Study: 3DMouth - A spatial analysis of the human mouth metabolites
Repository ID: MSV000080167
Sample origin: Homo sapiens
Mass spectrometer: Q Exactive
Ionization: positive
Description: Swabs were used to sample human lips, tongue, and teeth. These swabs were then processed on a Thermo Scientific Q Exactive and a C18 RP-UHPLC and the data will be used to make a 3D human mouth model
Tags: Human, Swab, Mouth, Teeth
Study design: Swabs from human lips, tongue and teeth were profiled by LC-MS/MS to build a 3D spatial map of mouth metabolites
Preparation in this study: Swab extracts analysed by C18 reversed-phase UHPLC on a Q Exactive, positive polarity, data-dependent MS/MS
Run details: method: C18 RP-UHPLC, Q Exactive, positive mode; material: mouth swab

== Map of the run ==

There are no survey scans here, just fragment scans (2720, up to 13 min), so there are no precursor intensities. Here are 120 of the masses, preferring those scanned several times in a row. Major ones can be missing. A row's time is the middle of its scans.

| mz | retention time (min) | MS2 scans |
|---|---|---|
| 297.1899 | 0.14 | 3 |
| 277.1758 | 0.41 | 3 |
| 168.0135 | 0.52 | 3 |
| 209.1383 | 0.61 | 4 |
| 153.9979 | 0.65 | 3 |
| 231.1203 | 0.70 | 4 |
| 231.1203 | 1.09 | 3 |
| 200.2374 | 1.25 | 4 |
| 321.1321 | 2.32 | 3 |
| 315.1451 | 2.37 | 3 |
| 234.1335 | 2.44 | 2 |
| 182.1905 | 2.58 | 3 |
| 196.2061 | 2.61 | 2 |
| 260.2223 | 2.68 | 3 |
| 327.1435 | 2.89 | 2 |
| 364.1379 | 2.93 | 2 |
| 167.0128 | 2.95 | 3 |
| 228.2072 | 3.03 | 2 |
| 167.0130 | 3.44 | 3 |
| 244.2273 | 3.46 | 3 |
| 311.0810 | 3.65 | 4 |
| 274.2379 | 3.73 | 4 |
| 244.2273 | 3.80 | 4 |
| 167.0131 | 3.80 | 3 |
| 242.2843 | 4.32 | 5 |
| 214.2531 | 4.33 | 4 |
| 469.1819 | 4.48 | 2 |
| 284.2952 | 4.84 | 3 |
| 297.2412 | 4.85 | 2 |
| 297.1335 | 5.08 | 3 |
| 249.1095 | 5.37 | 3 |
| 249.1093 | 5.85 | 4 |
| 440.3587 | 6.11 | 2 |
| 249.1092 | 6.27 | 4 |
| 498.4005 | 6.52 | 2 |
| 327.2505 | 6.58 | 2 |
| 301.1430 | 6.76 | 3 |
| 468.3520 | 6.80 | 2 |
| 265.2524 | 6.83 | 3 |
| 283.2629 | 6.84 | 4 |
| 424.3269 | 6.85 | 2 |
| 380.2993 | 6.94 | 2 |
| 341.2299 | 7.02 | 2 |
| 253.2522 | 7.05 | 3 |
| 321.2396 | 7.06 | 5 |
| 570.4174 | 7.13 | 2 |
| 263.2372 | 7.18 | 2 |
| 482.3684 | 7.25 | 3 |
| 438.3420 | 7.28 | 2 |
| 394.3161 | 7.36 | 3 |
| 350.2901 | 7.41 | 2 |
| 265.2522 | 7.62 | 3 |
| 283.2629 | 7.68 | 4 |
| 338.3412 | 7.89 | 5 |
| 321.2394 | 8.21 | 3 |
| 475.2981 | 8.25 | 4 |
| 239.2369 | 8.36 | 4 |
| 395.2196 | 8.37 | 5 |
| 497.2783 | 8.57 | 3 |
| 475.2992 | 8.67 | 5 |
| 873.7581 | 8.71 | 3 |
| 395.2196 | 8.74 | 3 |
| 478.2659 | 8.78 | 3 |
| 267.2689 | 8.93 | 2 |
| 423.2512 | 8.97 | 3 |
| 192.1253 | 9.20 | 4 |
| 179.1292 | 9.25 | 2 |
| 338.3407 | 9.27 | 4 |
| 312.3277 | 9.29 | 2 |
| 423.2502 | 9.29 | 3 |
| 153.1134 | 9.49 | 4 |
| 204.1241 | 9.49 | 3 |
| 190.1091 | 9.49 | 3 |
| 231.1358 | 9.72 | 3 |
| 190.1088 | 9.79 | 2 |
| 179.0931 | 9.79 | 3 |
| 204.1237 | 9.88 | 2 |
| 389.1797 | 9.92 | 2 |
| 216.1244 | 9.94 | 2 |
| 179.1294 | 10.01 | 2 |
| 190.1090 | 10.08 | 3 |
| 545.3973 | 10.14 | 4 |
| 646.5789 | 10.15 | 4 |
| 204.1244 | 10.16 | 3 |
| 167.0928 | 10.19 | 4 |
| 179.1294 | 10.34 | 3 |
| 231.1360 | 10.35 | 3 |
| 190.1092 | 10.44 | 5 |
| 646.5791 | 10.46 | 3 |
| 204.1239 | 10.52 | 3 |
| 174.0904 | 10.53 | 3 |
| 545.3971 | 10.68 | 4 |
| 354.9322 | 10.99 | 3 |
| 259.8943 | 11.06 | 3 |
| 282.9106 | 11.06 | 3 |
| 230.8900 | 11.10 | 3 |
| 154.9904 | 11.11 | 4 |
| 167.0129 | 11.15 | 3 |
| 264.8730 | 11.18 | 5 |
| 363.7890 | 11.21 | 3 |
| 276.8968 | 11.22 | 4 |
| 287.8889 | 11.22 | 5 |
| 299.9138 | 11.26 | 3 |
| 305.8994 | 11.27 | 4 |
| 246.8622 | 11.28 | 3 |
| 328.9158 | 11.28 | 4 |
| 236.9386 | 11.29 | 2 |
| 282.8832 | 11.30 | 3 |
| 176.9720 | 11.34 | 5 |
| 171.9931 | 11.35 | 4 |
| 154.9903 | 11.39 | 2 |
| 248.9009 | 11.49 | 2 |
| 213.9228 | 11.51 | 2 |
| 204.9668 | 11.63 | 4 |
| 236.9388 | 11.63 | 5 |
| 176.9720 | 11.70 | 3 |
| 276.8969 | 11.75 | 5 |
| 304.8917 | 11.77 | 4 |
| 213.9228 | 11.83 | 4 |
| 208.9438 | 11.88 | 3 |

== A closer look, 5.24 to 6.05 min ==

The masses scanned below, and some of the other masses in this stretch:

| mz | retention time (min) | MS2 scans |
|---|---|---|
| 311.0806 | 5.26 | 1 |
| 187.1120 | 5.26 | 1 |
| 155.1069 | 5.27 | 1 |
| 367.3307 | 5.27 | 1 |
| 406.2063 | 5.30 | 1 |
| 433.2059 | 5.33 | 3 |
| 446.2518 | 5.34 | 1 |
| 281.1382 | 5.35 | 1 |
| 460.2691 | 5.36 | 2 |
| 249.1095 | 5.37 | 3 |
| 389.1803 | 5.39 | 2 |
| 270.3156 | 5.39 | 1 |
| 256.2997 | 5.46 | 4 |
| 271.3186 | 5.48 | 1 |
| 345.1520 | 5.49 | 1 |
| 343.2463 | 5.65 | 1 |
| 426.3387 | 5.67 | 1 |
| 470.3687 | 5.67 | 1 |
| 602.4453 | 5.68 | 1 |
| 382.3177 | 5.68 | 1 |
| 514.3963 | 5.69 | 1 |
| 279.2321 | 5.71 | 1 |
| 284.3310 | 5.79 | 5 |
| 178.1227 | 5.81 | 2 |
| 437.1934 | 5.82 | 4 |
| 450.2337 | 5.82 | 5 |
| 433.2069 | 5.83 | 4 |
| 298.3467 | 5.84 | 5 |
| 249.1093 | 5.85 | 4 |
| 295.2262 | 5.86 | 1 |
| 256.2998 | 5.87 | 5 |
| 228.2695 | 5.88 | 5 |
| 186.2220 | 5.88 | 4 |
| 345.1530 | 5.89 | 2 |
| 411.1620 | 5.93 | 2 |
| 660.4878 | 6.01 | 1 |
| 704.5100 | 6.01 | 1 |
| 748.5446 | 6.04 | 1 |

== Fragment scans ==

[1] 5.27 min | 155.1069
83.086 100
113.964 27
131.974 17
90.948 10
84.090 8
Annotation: Composition C9H15O2+; not identified further.
Structure candidates for C9H14O2 [M+H]+, most likely first:
  0.21 [(E)-hex-3-enyl] prop-2-enoate, C=CC(=O)OCCC=CCC
  0.79 other
Fragment ions:
  83.086 = C6H11+ (loss of C3H4O2)

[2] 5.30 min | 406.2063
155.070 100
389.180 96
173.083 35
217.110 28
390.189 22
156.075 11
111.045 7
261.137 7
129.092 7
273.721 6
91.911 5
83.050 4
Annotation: Composition C18H32NO9+; not identified further.
Fragment ions:
  389.180 = C18H29O9+ (loss of NH3)
  261.137 = C12H21O6+
  173.083 = C8H13O4+
  155.070 = C8H11O3+
  129.092 = C7H13O2+
  111.045 = C6H7O2+
  83.050 = C5H7O+

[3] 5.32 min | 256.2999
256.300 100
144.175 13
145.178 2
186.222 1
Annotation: Composition C17H38N+; not identified further. Likely class: Organonitrogen compounds.
Fragment ions:
  256.300 = C17H38N+ (precursor)
  186.222 = C12H28N+ (loss of C5H10)
  144.175 = C9H22N+

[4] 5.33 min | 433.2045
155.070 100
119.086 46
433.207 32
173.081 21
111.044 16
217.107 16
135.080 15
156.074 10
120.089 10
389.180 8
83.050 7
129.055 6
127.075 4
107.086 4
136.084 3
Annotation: C20H33O10+; most likely C20H32O10 as [M+H]+. No structure assigned. Likely class: Carboxylic acids and derivatives.
Structure candidates for C20H32O10 [M+H]+, most likely first:
  0.43 1,4,7,14,17,20-hexaoxacyclohexacosane-8,13,21,26-tetrone, O=C1CCCCC(=O)OCCOCCOC(=O)CCCCC(=O)OCCOCCO1
  0.57 other
Fragment ions:
  433.207 = C20H33O10+ (precursor)
  389.180 = C18H29O9+ (loss of C2H4O)
  217.107 = C10H17O5+
  173.081 = C8H13O4+
  155.070 = C8H11O3+
  135.080 = C9H11O+
  129.055 = C6H9O3+
  127.075 = C7H11O2+
  119.086 = C9H11+
  111.044 = C6H7O2+
  107.086 = C8H11+
  83.050 = C5H7O+

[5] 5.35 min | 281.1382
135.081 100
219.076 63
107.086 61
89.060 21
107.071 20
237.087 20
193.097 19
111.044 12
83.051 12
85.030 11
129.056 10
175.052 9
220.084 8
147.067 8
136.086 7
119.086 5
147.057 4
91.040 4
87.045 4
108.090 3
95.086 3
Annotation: Composition C15H21O5+; not identified further.
Structure candidates for C15H22O6 [M+H-H2O]+, most likely first:
  0.09 Cc1ccc(C2OC(CO)C(O)C(C(O)CO)O2)cc1C
  0.05 Cc1ccc(C2OCC(O)C(C(O)C(O)CO)O2)c(C)c1
  0.86 other
Fragment ions:
  147.067 = C6H11O4+
  135.081 = C9H11O+
  129.056 = C6H9O3+
  119.086 = C9H11+
  111.044 = C6H7O2+
  107.086 = C8H11+
  107.071 = C4H11O3+
  89.060 = C4H9O2+
  85.030 = C4H5O2+
  83.051 = C5H7O+

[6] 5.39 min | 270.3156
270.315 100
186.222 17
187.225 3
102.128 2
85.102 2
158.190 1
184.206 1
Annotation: Composition C18H40N+; not identified further. Likely class: Organonitrogen compounds.
Fragment ions:
  270.315 = C18H40N+ (precursor)
  186.222 = C12H28N+ (loss of C6H12)
  158.190 = C10H24N+
  102.128 = C6H16N+
  85.102 = C6H13+

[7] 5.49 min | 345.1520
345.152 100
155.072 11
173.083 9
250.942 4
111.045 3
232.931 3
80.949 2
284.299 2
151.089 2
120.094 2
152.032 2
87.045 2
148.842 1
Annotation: Composition C14H26NaO8+; not identified further. This ion alone may not settle the call.
Fragment ions:
  345.152 = C14H26NaO8+ (precursor)
  173.083 = C8H13O4+
  155.072 = C8H11O3+
  111.045 = C6H7O2+
  87.045 = C4H7O2+

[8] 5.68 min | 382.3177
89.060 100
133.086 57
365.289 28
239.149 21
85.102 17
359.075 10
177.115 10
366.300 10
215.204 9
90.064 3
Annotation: C19H44NO6+; most likely C19H40O6 as [M+NH4]+. No structure assigned. Likely class: Organooxygen compounds.
Fragment ions:
  365.289 = C19H41O6+ (loss of NH3)
  239.149 = C10H23O6+
  133.086 = C6H13O3+
  89.060 = C4H9O2+
  85.102 = C6H13+

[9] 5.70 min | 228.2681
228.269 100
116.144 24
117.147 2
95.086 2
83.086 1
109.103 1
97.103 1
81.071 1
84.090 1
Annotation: Composition C15H34N+; not identified further. Likely class: Organonitrogen compounds.
Fragment ions:
  228.269 = C15H34N+ (precursor)
  116.144 = C7H18N+
  83.086 = C6H11+

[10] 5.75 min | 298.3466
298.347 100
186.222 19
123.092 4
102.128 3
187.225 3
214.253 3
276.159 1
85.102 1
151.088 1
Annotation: Composition C20H44N+; not identified further.
Fragment ions:
  298.347 = C20H44N+ (precursor)
  214.253 = C14H32N+ (loss of C6H12)
  186.222 = C12H28N+
  102.128 = C6H16N+
  85.102 = C6H13+

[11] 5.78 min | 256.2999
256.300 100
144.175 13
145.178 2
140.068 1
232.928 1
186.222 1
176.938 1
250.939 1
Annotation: Composition C17H38N+; not identified further. Likely class: Organonitrogen compounds.
Fragment ions:
  256.300 = C17H38N+ (precursor)
  186.222 = C12H28N+ (loss of C5H10)
  144.175 = C9H22N+

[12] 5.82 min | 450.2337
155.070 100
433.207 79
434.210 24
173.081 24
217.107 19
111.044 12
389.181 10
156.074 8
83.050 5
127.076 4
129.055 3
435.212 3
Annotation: Likely 1,4,7,14,17,20-hexaoxacyclohexacosane-8,13,21,26-tetrone, O=C1CCCCC(=O)OCCOCCOC(=O)CCCCC(=O)OCCOCCO1 (C20H32O10, [M+NH4]+). Likely class: Carboxylic acids and derivatives.
Structure candidates for C20H32O10 [M+NH4]+, most likely first:
  0.74 1,4,7,14,17,20-hexaoxacyclohexacosane-8,13,21,26-tetrone, O=C1CCCCC(=O)OCCOCCOC(=O)CCCCC(=O)OCCOCCO1
  0.26 other
Fragment ions:
  433.207 = C20H33O10+ (loss of NH3)
  389.181 = C18H29O9+ (loss of C2H7NO)
  217.107 = C10H17O5+
  173.081 = C8H13O4+
  155.070 = C8H11O3+
  111.044 = C6H7O2+
  83.050 = C5H7O+

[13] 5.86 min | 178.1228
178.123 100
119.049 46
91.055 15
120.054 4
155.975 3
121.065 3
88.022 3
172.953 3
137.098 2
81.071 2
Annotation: Composition C11H16NO+; not identified further. A better scan would help confirm this.
Fragment ions:
  178.123 = C11H16NO+ (precursor)
  137.098 = C9H13O+ (loss of C2H3N)
  121.065 = C8H9O+ (loss of C3H7N)
  119.049 = C8H7O+ (loss of C3H9N)
  91.055 = C7H7+ (loss of C4H9NO)

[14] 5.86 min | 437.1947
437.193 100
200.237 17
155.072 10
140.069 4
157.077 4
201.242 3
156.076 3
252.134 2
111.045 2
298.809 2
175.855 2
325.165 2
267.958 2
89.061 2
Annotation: Tentative composition C24H30NaO6+. A better scan would help confirm this.

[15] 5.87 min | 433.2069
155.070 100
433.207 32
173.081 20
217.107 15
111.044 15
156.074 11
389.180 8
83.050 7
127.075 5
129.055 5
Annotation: [M+H]+ of C20H32O10; best candidate, uncertain: 1,4,7,14,17,20-hexaoxacyclohexacosane-8,13,21,26-tetrone, O=C1CCCCC(=O)OCCOCCOC(=O)CCCCC(=O)OCCOCCO1. Likely class: Carboxylic acids and derivatives.
Structure candidates for C20H32O10 [M+H]+, most likely first:
  0.67 1,4,7,14,17,20-hexaoxacyclohexacosane-8,13,21,26-tetrone, O=C1CCCCC(=O)OCCOCCOC(=O)CCCCC(=O)OCCOCCO1
  0.33 other
Fragment ions:
  433.207 = C20H33O10+ (precursor)
  389.180 = C18H29O9+ (loss of C2H4O)
  217.107 = C10H17O5+
  173.081 = C8H13O4+
  155.070 = C8H11O3+
  129.055 = C6H9O3+
  127.075 = C7H11O2+
  111.044 = C6H7O2+
  83.050 = C5H7O+

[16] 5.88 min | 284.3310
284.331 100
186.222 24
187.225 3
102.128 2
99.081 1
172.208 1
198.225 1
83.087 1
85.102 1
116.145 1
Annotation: Tentative composition C19H42N+.
Fragment ions:
  284.331 = C19H42N+ (precursor)
  186.222 = C12H28N+ (loss of C7H14)
  102.128 = C6H16N+

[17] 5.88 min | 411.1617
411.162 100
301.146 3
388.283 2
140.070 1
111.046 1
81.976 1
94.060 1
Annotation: Tentative composition C18H28NaO9+. This ion alone may not settle the call.

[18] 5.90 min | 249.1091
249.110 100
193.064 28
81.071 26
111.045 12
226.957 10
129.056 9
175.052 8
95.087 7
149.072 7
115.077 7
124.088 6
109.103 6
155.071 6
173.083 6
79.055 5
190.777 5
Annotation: Tentative composition C12H18NaO4+. A better scan would help confirm this.
Fragment ions:
  249.110 = C12H18NaO4+ (precursor)
  155.071 = C8H11O3+ (loss of C4H7NaO)
  129.056 = C6H9O3+
  115.077 = C6H11O2+
  111.045 = C6H7O2+
  109.103 = C8H13+
  95.087 = C7H11+
  81.071 = C6H9+
  79.055 = C6H7+

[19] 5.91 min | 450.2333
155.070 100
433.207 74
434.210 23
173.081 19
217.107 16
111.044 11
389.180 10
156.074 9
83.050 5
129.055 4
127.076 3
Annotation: Likely 1,4,7,14,17,20-hexaoxacyclohexacosane-8,13,21,26-tetrone, O=C1CCCCC(=O)OCCOCCOC(=O)CCCCC(=O)OCCOCCO1 (C20H32O10, [M+NH4]+). Likely class: Carboxylic acids and derivatives.
Structure candidates for C20H32O10 [M+NH4]+, most likely first:
  0.74 1,4,7,14,17,20-hexaoxacyclohexacosane-8,13,21,26-tetrone, O=C1CCCCC(=O)OCCOCCOC(=O)CCCCC(=O)OCCOCCO1
  0.26 other
Fragment ions:
  433.207 = C20H33O10+ (loss of NH3)
  389.180 = C18H29O9+ (loss of C2H7NO)
  217.107 = C10H17O5+
  173.081 = C8H13O4+
  155.070 = C8H11O3+
  111.044 = C6H7O2+
  83.050 = C5H7O+

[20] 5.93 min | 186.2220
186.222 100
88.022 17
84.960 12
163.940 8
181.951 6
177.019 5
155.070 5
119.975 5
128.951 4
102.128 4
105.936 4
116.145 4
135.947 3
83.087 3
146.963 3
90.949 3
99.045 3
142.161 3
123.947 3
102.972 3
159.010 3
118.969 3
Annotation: Composition C12H28N+; not identified further. Possibly formed in the source.

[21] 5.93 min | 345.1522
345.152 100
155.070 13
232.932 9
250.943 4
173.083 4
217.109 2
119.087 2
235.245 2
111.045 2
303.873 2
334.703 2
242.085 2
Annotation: [M+Na]+ of C14H26O8; best candidate, uncertain: bis[2-(2-hydroxyethoxy)ethyl] hexanedioate, O=C(CCCCC(=O)OCCOCCO)OCCOCCO. Likely class: Fatty Acyls. This ion alone may not settle the call.
Fragment ions:
  345.152 = C14H26NaO8+ (precursor)
  217.109 = C10H17O5+
  173.083 = C8H13O4+
  155.070 = C8H11O3+
  119.087 = C9H11+
  111.045 = C6H7O2+

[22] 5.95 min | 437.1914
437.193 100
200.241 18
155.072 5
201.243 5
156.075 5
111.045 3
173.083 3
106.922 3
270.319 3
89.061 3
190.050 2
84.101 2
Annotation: Tentative composition C24H30NaO6+. A better scan would help confirm this.

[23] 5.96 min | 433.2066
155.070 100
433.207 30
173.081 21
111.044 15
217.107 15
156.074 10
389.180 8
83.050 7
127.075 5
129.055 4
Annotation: [M+H]+ of C20H32O10; best candidate, uncertain: 1,4,7,14,17,20-hexaoxacyclohexacosane-8,13,21,26-tetrone, O=C1CCCCC(=O)OCCOCCOC(=O)CCCCC(=O)OCCOCCO1.
Structure candidates for C20H32O10 [M+H]+, most likely first:
  0.67 1,4,7,14,17,20-hexaoxacyclohexacosane-8,13,21,26-tetrone, O=C1CCCCC(=O)OCCOCCOC(=O)CCCCC(=O)OCCOCCO1
  0.33 other
Fragment ions:
  433.207 = C20H33O10+ (precursor)
  389.180 = C18H29O9+ (loss of C2H4O)
  217.107 = C10H17O5+
  173.081 = C8H13O4+
  155.070 = C8H11O3+
  129.055 = C6H9O3+
  127.075 = C7H11O2+
  111.044 = C6H7O2+
  83.050 = C5H7O+

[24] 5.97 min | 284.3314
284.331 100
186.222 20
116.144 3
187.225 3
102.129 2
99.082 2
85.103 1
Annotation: Tentative composition C19H42N+.
Fragment ions:
  284.331 = C19H42N+ (precursor)
  186.222 = C12H28N+ (loss of C7H14)
  116.144 = C7H18N+
  102.129 = C6H16N+
  85.103 = C6H13+

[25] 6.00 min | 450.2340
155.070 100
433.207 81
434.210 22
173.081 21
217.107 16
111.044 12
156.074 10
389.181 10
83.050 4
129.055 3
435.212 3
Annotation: Likely 1,4,7,14,17,20-hexaoxacyclohexacosane-8,13,21,26-tetrone, O=C1CCCCC(=O)OCCOCCOC(=O)CCCCC(=O)OCCOCCO1 (C20H32O10, [M+NH4]+). Likely class: Carboxylic acids and derivatives.
Structure candidates for C20H32O10 [M+NH4]+, most likely first:
  0.74 1,4,7,14,17,20-hexaoxacyclohexacosane-8,13,21,26-tetrone, O=C1CCCCC(=O)OCCOCCOC(=O)CCCCC(=O)OCCOCCO1
  0.26 other
Fragment ions:
  433.207 = C20H33O10+ (loss of NH3)
  389.181 = C18H29O9+ (loss of C2H7NO)
  217.107 = C10H17O5+
  173.081 = C8H13O4+
  155.070 = C8H11O3+
  111.044 = C6H7O2+
  83.050 = C5H7O+

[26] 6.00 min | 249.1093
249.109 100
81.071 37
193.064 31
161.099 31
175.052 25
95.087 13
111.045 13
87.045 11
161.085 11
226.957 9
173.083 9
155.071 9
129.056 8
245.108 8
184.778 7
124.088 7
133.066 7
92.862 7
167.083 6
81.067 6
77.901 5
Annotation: Tentative composition C12H18NaO4+. A better scan would help confirm this.

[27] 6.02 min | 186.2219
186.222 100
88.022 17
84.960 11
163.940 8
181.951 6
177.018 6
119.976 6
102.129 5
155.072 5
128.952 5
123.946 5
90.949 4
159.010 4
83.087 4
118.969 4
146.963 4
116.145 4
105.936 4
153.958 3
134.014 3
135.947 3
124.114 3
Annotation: Composition C12H28N+; not identified further. Possibly formed in the source.

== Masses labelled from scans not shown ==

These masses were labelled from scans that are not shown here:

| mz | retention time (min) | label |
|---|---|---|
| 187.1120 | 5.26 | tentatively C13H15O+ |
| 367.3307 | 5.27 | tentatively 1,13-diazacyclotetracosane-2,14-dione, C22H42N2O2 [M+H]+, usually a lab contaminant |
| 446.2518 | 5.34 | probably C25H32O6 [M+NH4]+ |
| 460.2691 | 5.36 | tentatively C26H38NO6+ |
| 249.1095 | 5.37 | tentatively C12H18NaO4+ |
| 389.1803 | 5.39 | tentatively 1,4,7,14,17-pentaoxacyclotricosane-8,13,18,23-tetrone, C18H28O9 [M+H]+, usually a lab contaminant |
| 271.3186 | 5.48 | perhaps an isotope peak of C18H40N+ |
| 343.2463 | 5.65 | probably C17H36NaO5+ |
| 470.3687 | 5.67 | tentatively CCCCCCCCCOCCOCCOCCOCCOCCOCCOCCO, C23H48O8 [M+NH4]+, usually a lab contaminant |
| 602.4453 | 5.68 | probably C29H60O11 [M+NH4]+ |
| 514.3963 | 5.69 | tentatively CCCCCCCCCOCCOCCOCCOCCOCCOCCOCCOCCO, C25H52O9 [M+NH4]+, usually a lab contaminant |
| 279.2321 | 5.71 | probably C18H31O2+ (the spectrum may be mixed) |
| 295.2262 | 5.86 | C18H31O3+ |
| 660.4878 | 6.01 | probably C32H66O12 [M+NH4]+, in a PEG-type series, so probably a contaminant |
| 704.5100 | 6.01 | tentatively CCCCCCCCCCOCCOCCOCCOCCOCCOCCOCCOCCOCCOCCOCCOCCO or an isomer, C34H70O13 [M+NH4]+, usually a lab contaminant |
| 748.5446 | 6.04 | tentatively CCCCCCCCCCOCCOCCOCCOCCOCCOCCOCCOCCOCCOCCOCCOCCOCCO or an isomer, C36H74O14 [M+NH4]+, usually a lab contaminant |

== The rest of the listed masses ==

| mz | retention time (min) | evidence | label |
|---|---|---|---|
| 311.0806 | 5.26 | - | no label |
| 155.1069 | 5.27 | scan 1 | C9H15O2+ |
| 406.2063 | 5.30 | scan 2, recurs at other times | C18H32NO9+ (perhaps background, or a peak's tail) |
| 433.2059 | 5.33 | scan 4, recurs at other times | probably C20H32O10 [M+H]+ (perhaps background, or a peak's tail) |
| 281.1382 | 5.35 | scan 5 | C15H21O5+ |
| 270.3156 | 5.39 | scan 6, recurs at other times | C18H40N+ (perhaps background, or a peak's tail) |
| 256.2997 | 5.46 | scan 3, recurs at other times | C17H38N+ (perhaps background, or a peak's tail) |
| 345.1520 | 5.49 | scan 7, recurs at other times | probably C14H26NaO8+ (perhaps background, or a peak's tail) |
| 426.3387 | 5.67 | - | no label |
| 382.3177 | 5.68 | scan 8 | probably C19H40O6 [M+NH4]+ |
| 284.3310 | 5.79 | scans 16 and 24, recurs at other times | tentatively C19H42N+ (perhaps background, or a peak's tail) |
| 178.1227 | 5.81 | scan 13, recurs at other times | probably C11H16NO+ (perhaps background, or a peak's tail) |
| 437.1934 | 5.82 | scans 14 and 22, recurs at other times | tentatively C24H30NaO6+ (perhaps background, or a peak's tail) |
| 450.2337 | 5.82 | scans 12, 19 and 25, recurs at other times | likely 1,4,7,14,17,20-hexaoxacyclohexacosane-8,13,21,26-tetrone, C20H32O10 [M+NH4]+, usually a lab contaminant (perhaps background, or a peak's tail) |
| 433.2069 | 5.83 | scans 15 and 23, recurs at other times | tentatively 1,4,7,14,17,20-hexaoxacyclohexacosane-8,13,21,26-tetrone, C20H32O10 [M+H]+, usually a lab contaminant (perhaps background, or a peak's tail) |
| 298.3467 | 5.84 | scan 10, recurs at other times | C20H44N+ (perhaps background, or a peak's tail) |
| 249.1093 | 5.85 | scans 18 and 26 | tentatively C12H18NaO4+ |
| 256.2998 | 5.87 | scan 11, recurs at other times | C17H38N+ (perhaps background, or a peak's tail) |
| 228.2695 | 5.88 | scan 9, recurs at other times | C15H34N+ (perhaps background, or a peak's tail) |
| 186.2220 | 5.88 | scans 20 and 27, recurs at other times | probably C12H28N+ (perhaps background, or a peak's tail) |
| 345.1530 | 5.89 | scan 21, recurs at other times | tentatively bis[2-(2-hydroxyethoxy)ethyl] hexanedioate, C14H26O8 [M+Na]+, usually a lab contaminant (perhaps background, or a peak's tail) |
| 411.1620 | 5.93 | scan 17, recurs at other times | tentatively C18H28NaO9+ (perhaps background, or a peak's tail) |